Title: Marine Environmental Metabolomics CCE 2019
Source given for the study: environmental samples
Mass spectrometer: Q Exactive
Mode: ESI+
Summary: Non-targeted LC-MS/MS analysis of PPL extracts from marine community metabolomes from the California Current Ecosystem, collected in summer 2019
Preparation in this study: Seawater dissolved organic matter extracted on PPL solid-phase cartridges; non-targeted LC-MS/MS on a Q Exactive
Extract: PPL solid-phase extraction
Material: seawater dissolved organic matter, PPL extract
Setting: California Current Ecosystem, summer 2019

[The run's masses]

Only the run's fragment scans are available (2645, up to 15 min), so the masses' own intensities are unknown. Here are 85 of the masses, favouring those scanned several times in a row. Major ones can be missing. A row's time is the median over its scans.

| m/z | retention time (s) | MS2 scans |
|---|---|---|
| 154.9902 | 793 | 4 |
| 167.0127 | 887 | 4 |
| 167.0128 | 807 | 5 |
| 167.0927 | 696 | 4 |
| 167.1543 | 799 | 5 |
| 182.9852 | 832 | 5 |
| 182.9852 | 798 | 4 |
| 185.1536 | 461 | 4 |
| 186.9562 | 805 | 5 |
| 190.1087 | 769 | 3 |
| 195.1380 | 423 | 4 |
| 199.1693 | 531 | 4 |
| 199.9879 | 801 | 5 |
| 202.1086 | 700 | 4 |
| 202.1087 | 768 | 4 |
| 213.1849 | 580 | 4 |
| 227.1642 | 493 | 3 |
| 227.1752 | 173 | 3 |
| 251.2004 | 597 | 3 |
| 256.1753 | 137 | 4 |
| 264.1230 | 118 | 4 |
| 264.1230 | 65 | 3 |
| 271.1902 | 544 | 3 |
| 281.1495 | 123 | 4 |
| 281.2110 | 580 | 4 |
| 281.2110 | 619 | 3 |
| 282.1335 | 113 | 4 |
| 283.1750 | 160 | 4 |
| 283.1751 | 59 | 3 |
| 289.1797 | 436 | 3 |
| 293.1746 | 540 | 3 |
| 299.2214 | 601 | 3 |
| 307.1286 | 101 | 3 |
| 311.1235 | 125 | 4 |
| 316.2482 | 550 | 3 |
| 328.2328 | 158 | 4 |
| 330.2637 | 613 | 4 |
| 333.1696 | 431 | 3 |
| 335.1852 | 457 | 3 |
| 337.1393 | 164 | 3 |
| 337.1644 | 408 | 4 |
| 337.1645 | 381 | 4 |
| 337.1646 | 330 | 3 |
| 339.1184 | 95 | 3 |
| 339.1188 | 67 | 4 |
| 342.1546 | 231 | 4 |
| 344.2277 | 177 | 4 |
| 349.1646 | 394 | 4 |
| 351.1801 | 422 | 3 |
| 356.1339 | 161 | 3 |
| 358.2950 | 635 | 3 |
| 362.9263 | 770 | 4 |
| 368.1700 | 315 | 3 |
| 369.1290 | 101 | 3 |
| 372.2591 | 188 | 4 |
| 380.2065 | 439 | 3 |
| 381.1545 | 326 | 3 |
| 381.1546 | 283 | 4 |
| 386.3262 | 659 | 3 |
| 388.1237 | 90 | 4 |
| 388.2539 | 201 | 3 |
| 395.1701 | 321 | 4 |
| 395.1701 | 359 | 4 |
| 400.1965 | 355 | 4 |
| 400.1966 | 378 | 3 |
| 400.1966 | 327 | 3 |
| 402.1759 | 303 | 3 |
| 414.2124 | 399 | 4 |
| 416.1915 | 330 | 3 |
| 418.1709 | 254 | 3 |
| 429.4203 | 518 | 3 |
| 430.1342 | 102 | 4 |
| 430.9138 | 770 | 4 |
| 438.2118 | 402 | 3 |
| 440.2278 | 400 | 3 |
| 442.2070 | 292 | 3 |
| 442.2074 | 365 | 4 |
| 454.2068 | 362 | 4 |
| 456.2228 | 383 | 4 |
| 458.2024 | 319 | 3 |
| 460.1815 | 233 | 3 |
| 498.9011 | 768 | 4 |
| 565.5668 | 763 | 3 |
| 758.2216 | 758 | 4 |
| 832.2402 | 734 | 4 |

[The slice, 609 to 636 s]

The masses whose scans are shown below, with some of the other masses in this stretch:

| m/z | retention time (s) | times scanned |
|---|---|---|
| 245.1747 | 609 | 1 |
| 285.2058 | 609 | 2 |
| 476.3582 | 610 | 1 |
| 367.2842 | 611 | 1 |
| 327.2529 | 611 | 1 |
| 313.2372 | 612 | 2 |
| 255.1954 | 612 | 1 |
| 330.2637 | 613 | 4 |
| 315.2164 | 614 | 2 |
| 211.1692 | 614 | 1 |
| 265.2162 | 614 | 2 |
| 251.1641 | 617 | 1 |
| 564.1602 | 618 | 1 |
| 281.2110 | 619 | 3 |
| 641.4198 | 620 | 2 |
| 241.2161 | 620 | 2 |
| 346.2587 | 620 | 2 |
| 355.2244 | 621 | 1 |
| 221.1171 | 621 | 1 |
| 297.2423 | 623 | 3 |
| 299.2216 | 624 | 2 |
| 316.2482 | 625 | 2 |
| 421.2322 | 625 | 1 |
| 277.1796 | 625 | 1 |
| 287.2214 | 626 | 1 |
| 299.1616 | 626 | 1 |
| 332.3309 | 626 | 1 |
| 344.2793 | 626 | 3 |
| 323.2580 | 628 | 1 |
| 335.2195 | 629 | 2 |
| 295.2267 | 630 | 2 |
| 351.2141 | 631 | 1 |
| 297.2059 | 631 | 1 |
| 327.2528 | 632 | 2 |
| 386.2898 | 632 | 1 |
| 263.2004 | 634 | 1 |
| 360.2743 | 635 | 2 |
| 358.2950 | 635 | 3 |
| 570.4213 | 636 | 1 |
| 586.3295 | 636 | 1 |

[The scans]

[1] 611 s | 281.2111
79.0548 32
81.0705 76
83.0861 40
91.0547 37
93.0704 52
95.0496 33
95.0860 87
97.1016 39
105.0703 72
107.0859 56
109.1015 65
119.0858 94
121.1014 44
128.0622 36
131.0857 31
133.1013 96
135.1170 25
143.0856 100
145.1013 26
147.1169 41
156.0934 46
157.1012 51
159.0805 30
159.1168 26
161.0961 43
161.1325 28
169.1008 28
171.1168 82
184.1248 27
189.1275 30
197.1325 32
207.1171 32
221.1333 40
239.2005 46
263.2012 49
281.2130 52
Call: Composition C17H29O3+; not identified further. Estimated probability 0.90.
Peak formulas, by exact mass: m/z 281.2130 precursor | m/z 263.2012 C17H27O2+ | m/z 239.2005 C15H27O2+ | m/z 197.1325 C15H17+ | m/z 184.1248 C14H16+• | m/z 161.1325 C12H17+ | m/z 147.1169 C11H15+ | m/z 143.0856 C11H11+ | m/z 135.1170 C10H15+ | m/z 131.0857 C10H11+ | m/z 128.0622 C10H8+• | m/z 119.0858 C9H11+ | m/z 109.1015 C8H13+ | m/z 107.0859 C8H11+ | m/z 105.0703 C8H9+ | m/z 97.1016 C7H13+ | m/z 95.0860 C7H11+ | m/z 95.0496 C6H7O+ | m/z 93.0704 C7H9+ | m/z 91.0547 C7H7+ | m/z 83.0861 C6H11+ | m/z 81.0705 C6H9+ | m/z 79.0548 C6H7+

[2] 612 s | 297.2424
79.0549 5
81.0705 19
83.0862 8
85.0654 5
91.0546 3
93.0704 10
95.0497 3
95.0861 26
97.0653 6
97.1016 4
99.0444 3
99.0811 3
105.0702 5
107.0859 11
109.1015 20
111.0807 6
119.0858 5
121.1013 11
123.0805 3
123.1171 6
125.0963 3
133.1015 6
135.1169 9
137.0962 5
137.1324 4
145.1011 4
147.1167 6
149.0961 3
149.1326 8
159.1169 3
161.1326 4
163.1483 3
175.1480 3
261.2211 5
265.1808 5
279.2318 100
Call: Composition C18H33O3+; not identified further. Estimated probability 1.00.
Peak formulas, by exact mass: m/z 279.2318 C18H31O2+ | m/z 261.2211 C18H29O+ | m/z 161.1326 C12H17+ | m/z 149.1326 C11H17+ | m/z 147.1167 C11H15+ | m/z 137.0962 C9H13O+ | m/z 135.1169 C10H15+ | m/z 123.1171 C9H15+ | m/z 119.0858 C9H11+ | m/z 111.0807 C7H11O+ | m/z 109.1015 C8H13+ | m/z 107.0859 C8H11+ | m/z 105.0702 C8H9+ | m/z 97.0653 C6H9O+ | m/z 95.0861 C7H11+ | m/z 93.0704 C7H9+ | m/z 85.0654 C5H9O+ | m/z 83.0862 C6H11+ | m/z 81.0705 C6H9+ | m/z 79.0549 C6H7+

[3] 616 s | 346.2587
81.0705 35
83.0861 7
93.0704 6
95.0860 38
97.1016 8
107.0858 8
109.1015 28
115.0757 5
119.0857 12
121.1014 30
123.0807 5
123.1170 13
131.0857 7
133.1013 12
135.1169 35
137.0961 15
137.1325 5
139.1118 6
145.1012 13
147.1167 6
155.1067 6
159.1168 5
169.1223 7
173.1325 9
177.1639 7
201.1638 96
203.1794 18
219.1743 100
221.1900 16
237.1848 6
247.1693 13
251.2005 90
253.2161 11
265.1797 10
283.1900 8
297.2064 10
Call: Likely formula C18H32O5 ([M+NH4]+, ion C18H36NO5+). Estimated probability 0.98.
Peak formulas, by exact mass: m/z 297.2064 C17H29O4+ | m/z 265.1797 C16H25O3+ | m/z 253.2161 C16H29O2+ | m/z 251.2005 C16H27O2+ | m/z 247.1693 C16H23O2+ | m/z 237.1848 C15H25O2+ | m/z 221.1900 C15H25O+ | m/z 219.1743 C15H23O+ | m/z 203.1794 C15H23+ | m/z 201.1638 C15H21+ | m/z 177.1639 C13H21+ | m/z 173.1325 C13H17+ | m/z 169.1223 C10H17O2+ | m/z 159.1168 C12H15+ | m/z 155.1067 C9H15O2+ | m/z 147.1167 C11H15+ | m/z 139.1118 C9H15O+ | m/z 137.1325 C10H17+ | m/z 137.0961 C9H13O+ | m/z 135.1169 C10H15+ | m/z 131.0857 C10H11+ | m/z 123.1170 C9H15+ | m/z 123.0807 C8H11O+ | m/z 119.0857 C9H11+ | m/z 115.0757 C6H11O2+ | m/z 109.1015 C8H13+ | m/z 107.0858 C8H11+ | m/z 97.1016 C7H13+ | m/z 95.0860 C7H11+ | m/z 93.0704 C7H9+ | m/z 83.0861 C6H11+ | m/z 81.0705 C6H9+

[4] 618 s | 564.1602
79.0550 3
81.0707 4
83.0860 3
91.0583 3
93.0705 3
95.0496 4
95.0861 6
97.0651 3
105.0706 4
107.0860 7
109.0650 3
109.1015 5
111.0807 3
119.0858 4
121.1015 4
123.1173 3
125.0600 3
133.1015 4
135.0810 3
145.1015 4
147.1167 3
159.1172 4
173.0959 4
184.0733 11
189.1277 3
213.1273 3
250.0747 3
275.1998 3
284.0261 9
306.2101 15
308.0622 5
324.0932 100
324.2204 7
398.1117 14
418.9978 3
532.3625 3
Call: Fragments with one fitting formula: 109.1015 C8H13+, 107.0860 C8H11+, 95.0861 C7H11+. No formula scored well. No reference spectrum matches.

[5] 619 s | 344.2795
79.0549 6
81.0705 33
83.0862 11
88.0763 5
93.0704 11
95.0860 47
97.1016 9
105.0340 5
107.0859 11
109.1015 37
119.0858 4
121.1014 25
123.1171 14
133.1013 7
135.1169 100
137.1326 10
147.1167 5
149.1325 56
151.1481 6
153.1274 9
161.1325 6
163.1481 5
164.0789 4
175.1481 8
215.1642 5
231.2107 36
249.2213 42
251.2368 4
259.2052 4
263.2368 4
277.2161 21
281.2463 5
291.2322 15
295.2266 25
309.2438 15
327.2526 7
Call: Composition C19H38NO4+; not identified further. Estimated probability 1.00.
Peak formulas, by exact mass: m/z 309.2438 C19H33O3+ | m/z 291.2322 C19H31O2+ | m/z 277.2161 C18H29O2+ | m/z 249.2213 C17H29O+ | m/z 231.2107 C17H27+ | m/z 215.1642 C12H23O3+ | m/z 175.1481 C13H19+ | m/z 163.1481 C12H19+ | m/z 161.1325 C12H17+ | m/z 153.1274 C10H17O+ | m/z 151.1481 C11H19+ | m/z 149.1325 C11H17+ | m/z 147.1167 C11H15+ | m/z 137.1326 C10H17+ | m/z 135.1169 C10H15+ | m/z 123.1171 C9H15+ | m/z 119.0858 C9H11+ | m/z 109.1015 C8H13+ | m/z 107.0859 C8H11+ | m/z 105.0340 C7H5O+ | m/z 97.1016 C7H13+ | m/z 95.0860 C7H11+ | m/z 93.0704 C7H9+ | m/z 83.0862 C6H11+ | m/z 81.0705 C6H9+ | m/z 79.0549 C6H7+

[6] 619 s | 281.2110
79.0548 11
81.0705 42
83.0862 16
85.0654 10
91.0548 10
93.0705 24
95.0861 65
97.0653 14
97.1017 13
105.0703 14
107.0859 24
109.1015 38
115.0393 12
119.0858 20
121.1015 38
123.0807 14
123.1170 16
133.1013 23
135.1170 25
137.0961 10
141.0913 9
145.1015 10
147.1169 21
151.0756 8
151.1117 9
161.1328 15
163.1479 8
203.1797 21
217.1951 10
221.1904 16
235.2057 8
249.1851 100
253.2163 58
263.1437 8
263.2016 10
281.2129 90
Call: Composition C17H29O3+; not identified further. Estimated probability 1.00. Likely class: Fatty Acyls.
Peak formulas, by exact mass: m/z 281.2129 precursor | m/z 263.2016 C17H27O2+ | m/z 253.2163 C16H29O2+ | m/z 249.1851 C16H25O2+ | m/z 235.2057 C16H27O+ | m/z 221.1904 C15H25O+ | m/z 217.1951 C16H25+ | m/z 203.1797 C15H23+ | m/z 163.1479 C12H19+ | m/z 161.1328 C12H17+ | m/z 151.1117 C10H15O+ | m/z 151.0756 C9H11O2+ | m/z 147.1169 C11H15+ | m/z 141.0913 C8H13O2+ | m/z 137.0961 C9H13O+ | m/z 135.1170 C10H15+ | m/z 123.1170 C9H15+ | m/z 123.0807 C8H11O+ | m/z 119.0858 C9H11+ | m/z 115.0393 C5H7O3+ | m/z 109.1015 C8H13+ | m/z 107.0859 C8H11+ | m/z 105.0703 C8H9+ | m/z 97.1017 C7H13+ | m/z 97.0653 C6H9O+ | m/z 95.0861 C7H11+ | m/z 93.0705 C7H9+ | m/z 91.0548 C7H7+ | m/z 85.0654 C5H9O+ | m/z 83.0862 C6H11+ | m/z 81.0705 C6H9+ | m/z 79.0548 C6H7+

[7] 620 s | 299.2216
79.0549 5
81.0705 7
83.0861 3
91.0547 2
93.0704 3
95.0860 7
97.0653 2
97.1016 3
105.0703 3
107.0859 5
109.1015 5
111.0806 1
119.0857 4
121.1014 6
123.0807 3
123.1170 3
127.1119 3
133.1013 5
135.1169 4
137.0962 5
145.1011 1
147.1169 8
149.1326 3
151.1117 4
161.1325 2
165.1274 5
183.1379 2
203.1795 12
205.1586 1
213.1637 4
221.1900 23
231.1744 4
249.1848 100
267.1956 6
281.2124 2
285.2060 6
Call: Tentatively the lipid FA 16:2;O2 methyl ester (C17H30O4, [M+H]+). Estimated probability 0.55.
Peak formulas, by exact mass: m/z 285.2060 C16H29O4+ | m/z 267.1956 C16H27O3+ | m/z 249.1848 C16H25O2+ | m/z 231.1744 C16H23O+ | m/z 221.1900 C15H25O+ | m/z 203.1795 C15H23+ | m/z 165.1274 C11H17O+ | m/z 147.1169 C11H15+ | m/z 137.0962 C9H13O+ | m/z 135.1169 C10H15+ | m/z 119.0857 C9H11+ | m/z 109.1015 C8H13+ | m/z 107.0859 C8H11+ | m/z 95.0860 C7H11+ | m/z 81.0705 C6H9+ | m/z 79.0549 C6H7+

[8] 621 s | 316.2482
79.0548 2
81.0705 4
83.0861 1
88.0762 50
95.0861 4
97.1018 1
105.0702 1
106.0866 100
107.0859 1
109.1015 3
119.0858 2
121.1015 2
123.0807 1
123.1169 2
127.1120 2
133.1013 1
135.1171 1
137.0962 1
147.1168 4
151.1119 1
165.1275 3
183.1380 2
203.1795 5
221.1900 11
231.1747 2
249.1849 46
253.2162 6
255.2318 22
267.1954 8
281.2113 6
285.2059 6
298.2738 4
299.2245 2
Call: Appears at about the same time as scan 7, and the two masses fit one molecule, C17H30O4, as [M+H]+ there and [M+NH4]+ here. So this ion is probably C17H34NO4+.
Peak formulas, by exact mass: m/z 281.2113 C17H29O3+ | m/z 267.1954 C16H27O3+ | m/z 255.2318 C16H31O2+ | m/z 253.2162 C16H29O2+ | m/z 249.1849 C16H25O2+ | m/z 221.1900 C15H25O+ | m/z 203.1795 C15H23+

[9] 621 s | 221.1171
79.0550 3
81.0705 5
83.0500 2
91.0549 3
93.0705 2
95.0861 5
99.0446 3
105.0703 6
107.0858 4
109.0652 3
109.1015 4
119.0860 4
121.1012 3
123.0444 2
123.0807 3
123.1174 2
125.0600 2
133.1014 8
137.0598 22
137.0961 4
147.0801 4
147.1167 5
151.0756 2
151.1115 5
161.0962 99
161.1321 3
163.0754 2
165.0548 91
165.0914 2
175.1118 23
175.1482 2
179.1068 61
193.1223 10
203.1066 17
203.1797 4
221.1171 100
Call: Composition C13H17O3+; not identified further. Estimated probability 1.00.
Peak formulas, by exact mass: m/z 221.1171 precursor | m/z 203.1066 C13H15O2+ | m/z 193.1223 C12H17O2+ | m/z 179.1068 C11H15O2+ | m/z 175.1118 C12H15O+ | m/z 165.0548 C9H9O3+ | m/z 161.0962 C11H13O+ | m/z 151.1115 C10H15O+ | m/z 147.1167 C11H15+ | m/z 137.0598 C8H9O2+ | m/z 109.1015 C8H13+ | m/z 107.0858 C8H11+ | m/z 105.0703 C8H9+ | m/z 95.0861 C7H11+ | m/z 81.0705 C6H9+

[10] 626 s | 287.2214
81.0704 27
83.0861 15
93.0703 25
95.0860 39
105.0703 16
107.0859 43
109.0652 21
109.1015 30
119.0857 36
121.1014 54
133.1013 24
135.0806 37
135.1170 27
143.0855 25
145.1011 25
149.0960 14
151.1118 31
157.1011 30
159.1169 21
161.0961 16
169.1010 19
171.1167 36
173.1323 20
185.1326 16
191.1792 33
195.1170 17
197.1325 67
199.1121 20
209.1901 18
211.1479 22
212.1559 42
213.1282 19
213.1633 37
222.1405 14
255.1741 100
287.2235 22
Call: Tentative composition C16H31O4+. Estimated probability 0.60.
Peak formulas, by exact mass: m/z 287.2235 precursor | m/z 209.1901 C14H25O+ | m/z 191.1792 C14H23+ | m/z 185.1326 C14H17+ | m/z 173.1323 C13H17+ | m/z 171.1167 C13H15+ | m/z 157.1011 C12H13+ | m/z 151.1118 C10H15O+ | m/z 149.0960 C10H13O+ | m/z 143.0855 C11H11+ | m/z 135.1170 C10H15+ | m/z 135.0806 C9H11O+ | m/z 119.0857 C9H11+ | m/z 109.1015 C8H13+ | m/z 109.0652 C7H9O+ | m/z 107.0859 C8H11+ | m/z 105.0703 C8H9+ | m/z 95.0860 C7H11+ | m/z 93.0703 C7H9+ | m/z 83.0861 C6H11+ | m/z 81.0704 C6H9+

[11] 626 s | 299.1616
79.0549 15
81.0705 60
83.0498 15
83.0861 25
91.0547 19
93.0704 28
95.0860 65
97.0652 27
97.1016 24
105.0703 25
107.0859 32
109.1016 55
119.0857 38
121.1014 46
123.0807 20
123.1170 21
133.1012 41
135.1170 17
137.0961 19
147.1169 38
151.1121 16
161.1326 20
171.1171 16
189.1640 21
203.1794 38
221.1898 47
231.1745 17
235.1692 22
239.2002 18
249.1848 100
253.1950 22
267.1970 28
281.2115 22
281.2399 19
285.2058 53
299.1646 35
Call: Tentative composition C17H24NaO3+. Estimated probability 0.53.
Peak formulas, by exact mass: m/z 299.1646 precursor | m/z 235.1692 C15H23O2+ | m/z 231.1745 C16H23O+ | m/z 203.1794 C15H23+ | m/z 189.1640 C14H21+ | m/z 171.1171 C13H15+ | m/z 161.1326 C12H17+ | m/z 151.1121 C10H15O+ | m/z 147.1169 C11H15+ | m/z 137.0961 C9H13O+ | m/z 135.1170 C10H15+ | m/z 123.1170 C9H15+ | m/z 123.0807 C8H11O+ | m/z 119.0857 C9H11+ | m/z 109.1016 C8H13+ | m/z 107.0859 C8H11+ | m/z 105.0703 C8H9+ | m/z 97.1016 C7H13+ | m/z 97.0652 C6H9O+ | m/z 95.0860 C7H11+ | m/z 93.0704 C7H9+ | m/z 91.0547 C7H7+ | m/z 83.0861 C6H11+ | m/z 83.0498 C5H7O+ | m/z 81.0705 C6H9+ | m/z 79.0549 C6H7+

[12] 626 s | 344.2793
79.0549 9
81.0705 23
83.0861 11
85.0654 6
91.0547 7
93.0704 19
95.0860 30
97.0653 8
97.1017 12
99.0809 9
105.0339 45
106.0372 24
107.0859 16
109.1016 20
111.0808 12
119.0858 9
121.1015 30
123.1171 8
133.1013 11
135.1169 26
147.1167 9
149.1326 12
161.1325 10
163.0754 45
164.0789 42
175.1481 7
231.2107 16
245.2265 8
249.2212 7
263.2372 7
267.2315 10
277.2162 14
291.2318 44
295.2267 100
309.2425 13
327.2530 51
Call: Likely formula C19H34O4 ([M+NH4]+, ion C19H38NO4+). Estimated probability 0.98.
Peak formulas, by exact mass: m/z 309.2425 C19H33O3+ | m/z 291.2318 C19H31O2+ | m/z 277.2162 C18H29O2+ | m/z 263.2372 C18H31O+ | m/z 249.2212 C17H29O+ | m/z 245.2265 C18H29+ | m/z 231.2107 C17H27+ | m/z 175.1481 C13H19+ | m/z 163.0754 C10H11O2+ | m/z 161.1325 C12H17+ | m/z 149.1326 C11H17+ | m/z 147.1167 C11H15+ | m/z 135.1169 C10H15+ | m/z 123.1171 C9H15+ | m/z 119.0858 C9H11+ | m/z 111.0808 C7H11O+ | m/z 109.1016 C8H13+ | m/z 107.0859 C8H11+ | m/z 105.0339 C7H5O+ | m/z 99.0809 C6H11O+ | m/z 97.1017 C7H13+ | m/z 97.0653 C6H9O+ | m/z 95.0860 C7H11+ | m/z 93.0704 C7H9+ | m/z 91.0547 C7H7+ | m/z 85.0654 C5H9O+ | m/z 83.0861 C6H11+ | m/z 81.0705 C6H9+ | m/z 79.0549 C6H7+

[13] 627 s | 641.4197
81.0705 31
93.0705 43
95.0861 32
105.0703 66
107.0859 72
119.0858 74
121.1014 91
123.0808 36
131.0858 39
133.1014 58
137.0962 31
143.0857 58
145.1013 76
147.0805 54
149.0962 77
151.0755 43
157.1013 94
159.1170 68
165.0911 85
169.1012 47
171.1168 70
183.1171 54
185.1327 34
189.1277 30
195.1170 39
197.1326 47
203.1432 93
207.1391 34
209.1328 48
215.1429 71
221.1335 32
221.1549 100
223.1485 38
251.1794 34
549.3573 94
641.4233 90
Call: Composition C42H57O5+; not identified further. Estimated probability 0.95. Likely class: Prenol lipids.
Peak formulas, by exact mass: m/z 641.4233 precursor | m/z 251.1794 C19H23+ | m/z 223.1485 C17H19+ | m/z 221.1549 C14H21O2+ | m/z 221.1335 C17H17+ | m/z 215.1429 C15H19O+ | m/z 209.1328 C16H17+ | m/z 207.1391 C13H19O2+ | m/z 203.1432 C14H19O+ | m/z 197.1326 C15H17+ | m/z 195.1170 C15H15+ | m/z 189.1277 C13H17O+ | m/z 185.1327 C14H17+ | m/z 183.1171 C14H15+ | m/z 171.1168 C13H15+ | m/z 169.1012 C13H13+ | m/z 165.0911 C10H13O2+ | m/z 159.1170 C12H15+ | m/z 157.1013 C12H13+ | m/z 151.0755 C9H11O2+ | m/z 149.0962 C10H13O+ | m/z 147.0805 C10H11O+ | m/z 143.0857 C11H11+ | m/z 137.0962 C9H13O+ | m/z 131.0858 C10H11+ | m/z 123.0808 C8H11O+ | m/z 119.0858 C9H11+ | m/z 107.0859 C8H11+ | m/z 105.0703 C8H9+ | m/z 95.0861 C7H11+ | m/z 93.0705 C7H9+ | m/z 81.0705 C6H9+
Ranked candidates for C42H58O6 [M+H-H2O]+: 23% Fucoxanthin, CC(=O)OC1CC(C)(C)C(=C=CC(C)=CC=CC(C)=CC=CC=C(C)C=CC=C(C)C(=O)CC23OC2(C)CC(O)CC3(C)C)C(C)(O)C1 | 77% none of these

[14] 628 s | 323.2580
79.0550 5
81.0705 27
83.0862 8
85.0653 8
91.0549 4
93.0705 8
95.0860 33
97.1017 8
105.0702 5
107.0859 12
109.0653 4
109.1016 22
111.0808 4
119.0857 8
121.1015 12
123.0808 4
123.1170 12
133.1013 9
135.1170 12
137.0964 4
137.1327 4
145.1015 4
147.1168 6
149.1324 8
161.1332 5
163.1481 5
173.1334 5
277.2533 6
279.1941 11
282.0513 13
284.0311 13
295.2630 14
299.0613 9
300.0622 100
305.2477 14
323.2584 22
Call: Composition C20H35O3+; not identified further.

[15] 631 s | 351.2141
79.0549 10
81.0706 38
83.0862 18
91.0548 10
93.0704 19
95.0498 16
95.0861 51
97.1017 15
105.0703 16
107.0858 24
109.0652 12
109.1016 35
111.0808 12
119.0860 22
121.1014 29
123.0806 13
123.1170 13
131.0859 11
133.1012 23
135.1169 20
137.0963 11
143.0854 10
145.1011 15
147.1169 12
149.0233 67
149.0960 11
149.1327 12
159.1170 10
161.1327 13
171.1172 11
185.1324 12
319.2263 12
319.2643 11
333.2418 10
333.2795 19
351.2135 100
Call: Likely formula C18H32O5 ([M+Na]+, ion C18H32NaO5+). This ion alone may not settle the call. Estimated probability 0.80.
Peak formulas, by exact mass: m/z 351.2135 precursor | m/z 185.1324 C14H17+ | m/z 171.1172 C13H15+ | m/z 161.1327 C12H17+ | m/z 159.1170 C12H15+ | m/z 149.1327 C11H17+ | m/z 149.0960 C10H13O+ | m/z 147.1169 C11H15+ | m/z 143.0854 C11H11+ | m/z 137.0963 C9H13O+ | m/z 135.1169 C10H15+ | m/z 131.0859 C10H11+ | m/z 123.1170 C9H15+ | m/z 123.0806 C8H11O+ | m/z 119.0860 C9H11+ | m/z 111.0808 C7H11O+ | m/z 109.1016 C8H13+ | m/z 109.0652 C7H9O+ | m/z 107.0858 C8H11+ | m/z 105.0703 C8H9+ | m/z 97.1017 C7H13+ | m/z 95.0861 C7H11+ | m/z 95.0498 C6H7O+ | m/z 93.0704 C7H9+ | m/z 91.0548 C7H7+ | m/z 83.0862 C6H11+ | m/z 81.0706 C6H9+ | m/z 79.0549 C6H7+

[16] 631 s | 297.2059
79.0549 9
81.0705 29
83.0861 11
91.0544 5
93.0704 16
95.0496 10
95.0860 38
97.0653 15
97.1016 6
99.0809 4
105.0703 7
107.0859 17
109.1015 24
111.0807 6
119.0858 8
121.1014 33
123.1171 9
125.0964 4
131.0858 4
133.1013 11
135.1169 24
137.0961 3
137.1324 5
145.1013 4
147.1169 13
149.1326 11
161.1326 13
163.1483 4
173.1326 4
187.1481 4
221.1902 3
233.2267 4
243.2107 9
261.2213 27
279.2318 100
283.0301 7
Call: Composition C17H29O4+; not identified further. Estimated probability 0.96.
Peak formulas, by exact mass: m/z 187.1481 C14H19+ | m/z 163.1483 C12H19+ | m/z 161.1326 C12H17+ | m/z 149.1326 C11H17+ | m/z 147.1169 C11H15+ | m/z 137.1324 C10H17+ | m/z 135.1169 C10H15+ | m/z 131.0858 C10H11+ | m/z 125.0964 C8H13O+ | m/z 123.1171 C9H15+ | m/z 119.0858 C9H11+ | m/z 111.0807 C7H11O+ | m/z 109.1015 C8H13+ | m/z 107.0859 C8H11+ | m/z 105.0703 C8H9+ | m/z 97.1016 C7H13+ | m/z 97.0653 C6H9O+ | m/z 95.0860 C7H11+ | m/z 95.0496 C6H7O+ | m/z 93.0704 C7H9+ | m/z 91.0544 C7H7+ | m/z 83.0861 C6H11+ | m/z 81.0705 C6H9+ | m/z 79.0549 C6H7+

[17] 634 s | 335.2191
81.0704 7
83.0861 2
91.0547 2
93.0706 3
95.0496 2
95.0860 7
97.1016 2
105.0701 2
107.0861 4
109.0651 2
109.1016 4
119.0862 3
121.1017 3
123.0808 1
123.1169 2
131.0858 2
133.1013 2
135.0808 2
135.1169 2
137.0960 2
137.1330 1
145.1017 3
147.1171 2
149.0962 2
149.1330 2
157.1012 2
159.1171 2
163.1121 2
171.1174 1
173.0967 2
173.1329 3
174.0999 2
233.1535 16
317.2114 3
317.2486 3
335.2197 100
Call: Fragments with one fitting formula: 149.1330 C11H17+, 137.1330 C10H17+, 135.1169 C10H15+, 135.0808 C9H11O+, 131.0858 C10H11+, 123.1169 C9H15+, 123.0808 C8H11O+, 119.0862 C9H11+, 109.1016 C8H13+, 109.0651 C7H9O+, 107.0861 C8H11+, 105.0701 C8H9+, 97.1016 C7H13+, 95.0860 C7H11+, 95.0496 C6H7O+, 93.0706 C7H9+, 91.0547 C7H7+, 83.0861 C6H11+, 81.0704 C6H9+. No formula scored well. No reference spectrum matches.

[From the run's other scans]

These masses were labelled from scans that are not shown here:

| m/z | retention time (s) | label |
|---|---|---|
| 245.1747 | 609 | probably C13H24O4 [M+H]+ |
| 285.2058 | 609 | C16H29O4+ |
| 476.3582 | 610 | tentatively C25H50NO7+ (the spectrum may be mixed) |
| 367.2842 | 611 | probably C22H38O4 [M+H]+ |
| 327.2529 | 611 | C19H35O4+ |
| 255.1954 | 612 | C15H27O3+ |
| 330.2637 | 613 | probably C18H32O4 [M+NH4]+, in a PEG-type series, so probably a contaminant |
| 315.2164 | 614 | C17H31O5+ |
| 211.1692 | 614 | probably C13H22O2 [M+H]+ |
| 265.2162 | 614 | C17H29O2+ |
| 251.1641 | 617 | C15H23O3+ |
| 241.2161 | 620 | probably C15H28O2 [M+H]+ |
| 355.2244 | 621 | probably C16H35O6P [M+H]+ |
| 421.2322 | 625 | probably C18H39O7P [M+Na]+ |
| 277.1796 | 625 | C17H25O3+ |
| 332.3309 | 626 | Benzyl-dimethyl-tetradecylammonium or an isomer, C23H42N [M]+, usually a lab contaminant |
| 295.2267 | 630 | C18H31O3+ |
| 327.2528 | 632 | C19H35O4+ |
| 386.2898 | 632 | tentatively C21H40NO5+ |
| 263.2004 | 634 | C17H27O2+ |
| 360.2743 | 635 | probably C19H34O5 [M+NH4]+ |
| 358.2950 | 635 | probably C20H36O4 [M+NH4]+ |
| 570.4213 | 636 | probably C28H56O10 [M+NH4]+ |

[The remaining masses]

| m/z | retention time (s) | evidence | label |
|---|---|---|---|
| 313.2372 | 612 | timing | probably [M+H]+ of the molecule that gives 330.2637 (C18H32O4), in a PEG-type series, so probably a contaminant |
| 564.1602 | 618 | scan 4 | unlabelled |
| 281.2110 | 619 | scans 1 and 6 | C17H29O3+ |
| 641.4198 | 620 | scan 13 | C42H57O5+ |
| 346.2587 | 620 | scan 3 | probably C18H32O5 [M+NH4]+ |
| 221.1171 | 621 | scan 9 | C13H17O3+ |
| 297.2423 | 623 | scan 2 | C18H33O3+ |
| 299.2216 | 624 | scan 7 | tentatively FA 16:2;O2 methyl ester, C17H30O4 [M+H]+ |
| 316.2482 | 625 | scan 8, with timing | probably [M+NH4]+ of the molecule that gives 299.2216 (tentatively FA 16:2;O2 methyl ester) |
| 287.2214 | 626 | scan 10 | tentatively C16H31O4+ |
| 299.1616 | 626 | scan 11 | tentatively C17H24NaO3+ |
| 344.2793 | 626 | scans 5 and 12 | probably C19H34O4 [M+NH4]+ |
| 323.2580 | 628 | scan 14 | probably C20H35O3+ |
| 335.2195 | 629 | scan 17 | unlabelled |
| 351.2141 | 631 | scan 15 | probably C18H32O5 [M+Na]+ |
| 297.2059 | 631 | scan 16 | C17H29O4+ |
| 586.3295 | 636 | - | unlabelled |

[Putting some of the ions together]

- At 613 s, 2 masses probably come from one molecule, C18H32O4, in a PEG-type series, so probably a contaminant: 330.2637 [M+NH4]+ and 313.2372 [M+H]+.
- At 624 s, 2 masses probably come from one molecule, tentatively FA 16:2;O2 methyl ester (C17H30O4): 299.2216 [M+H]+ and 316.2482 [M+NH4]+.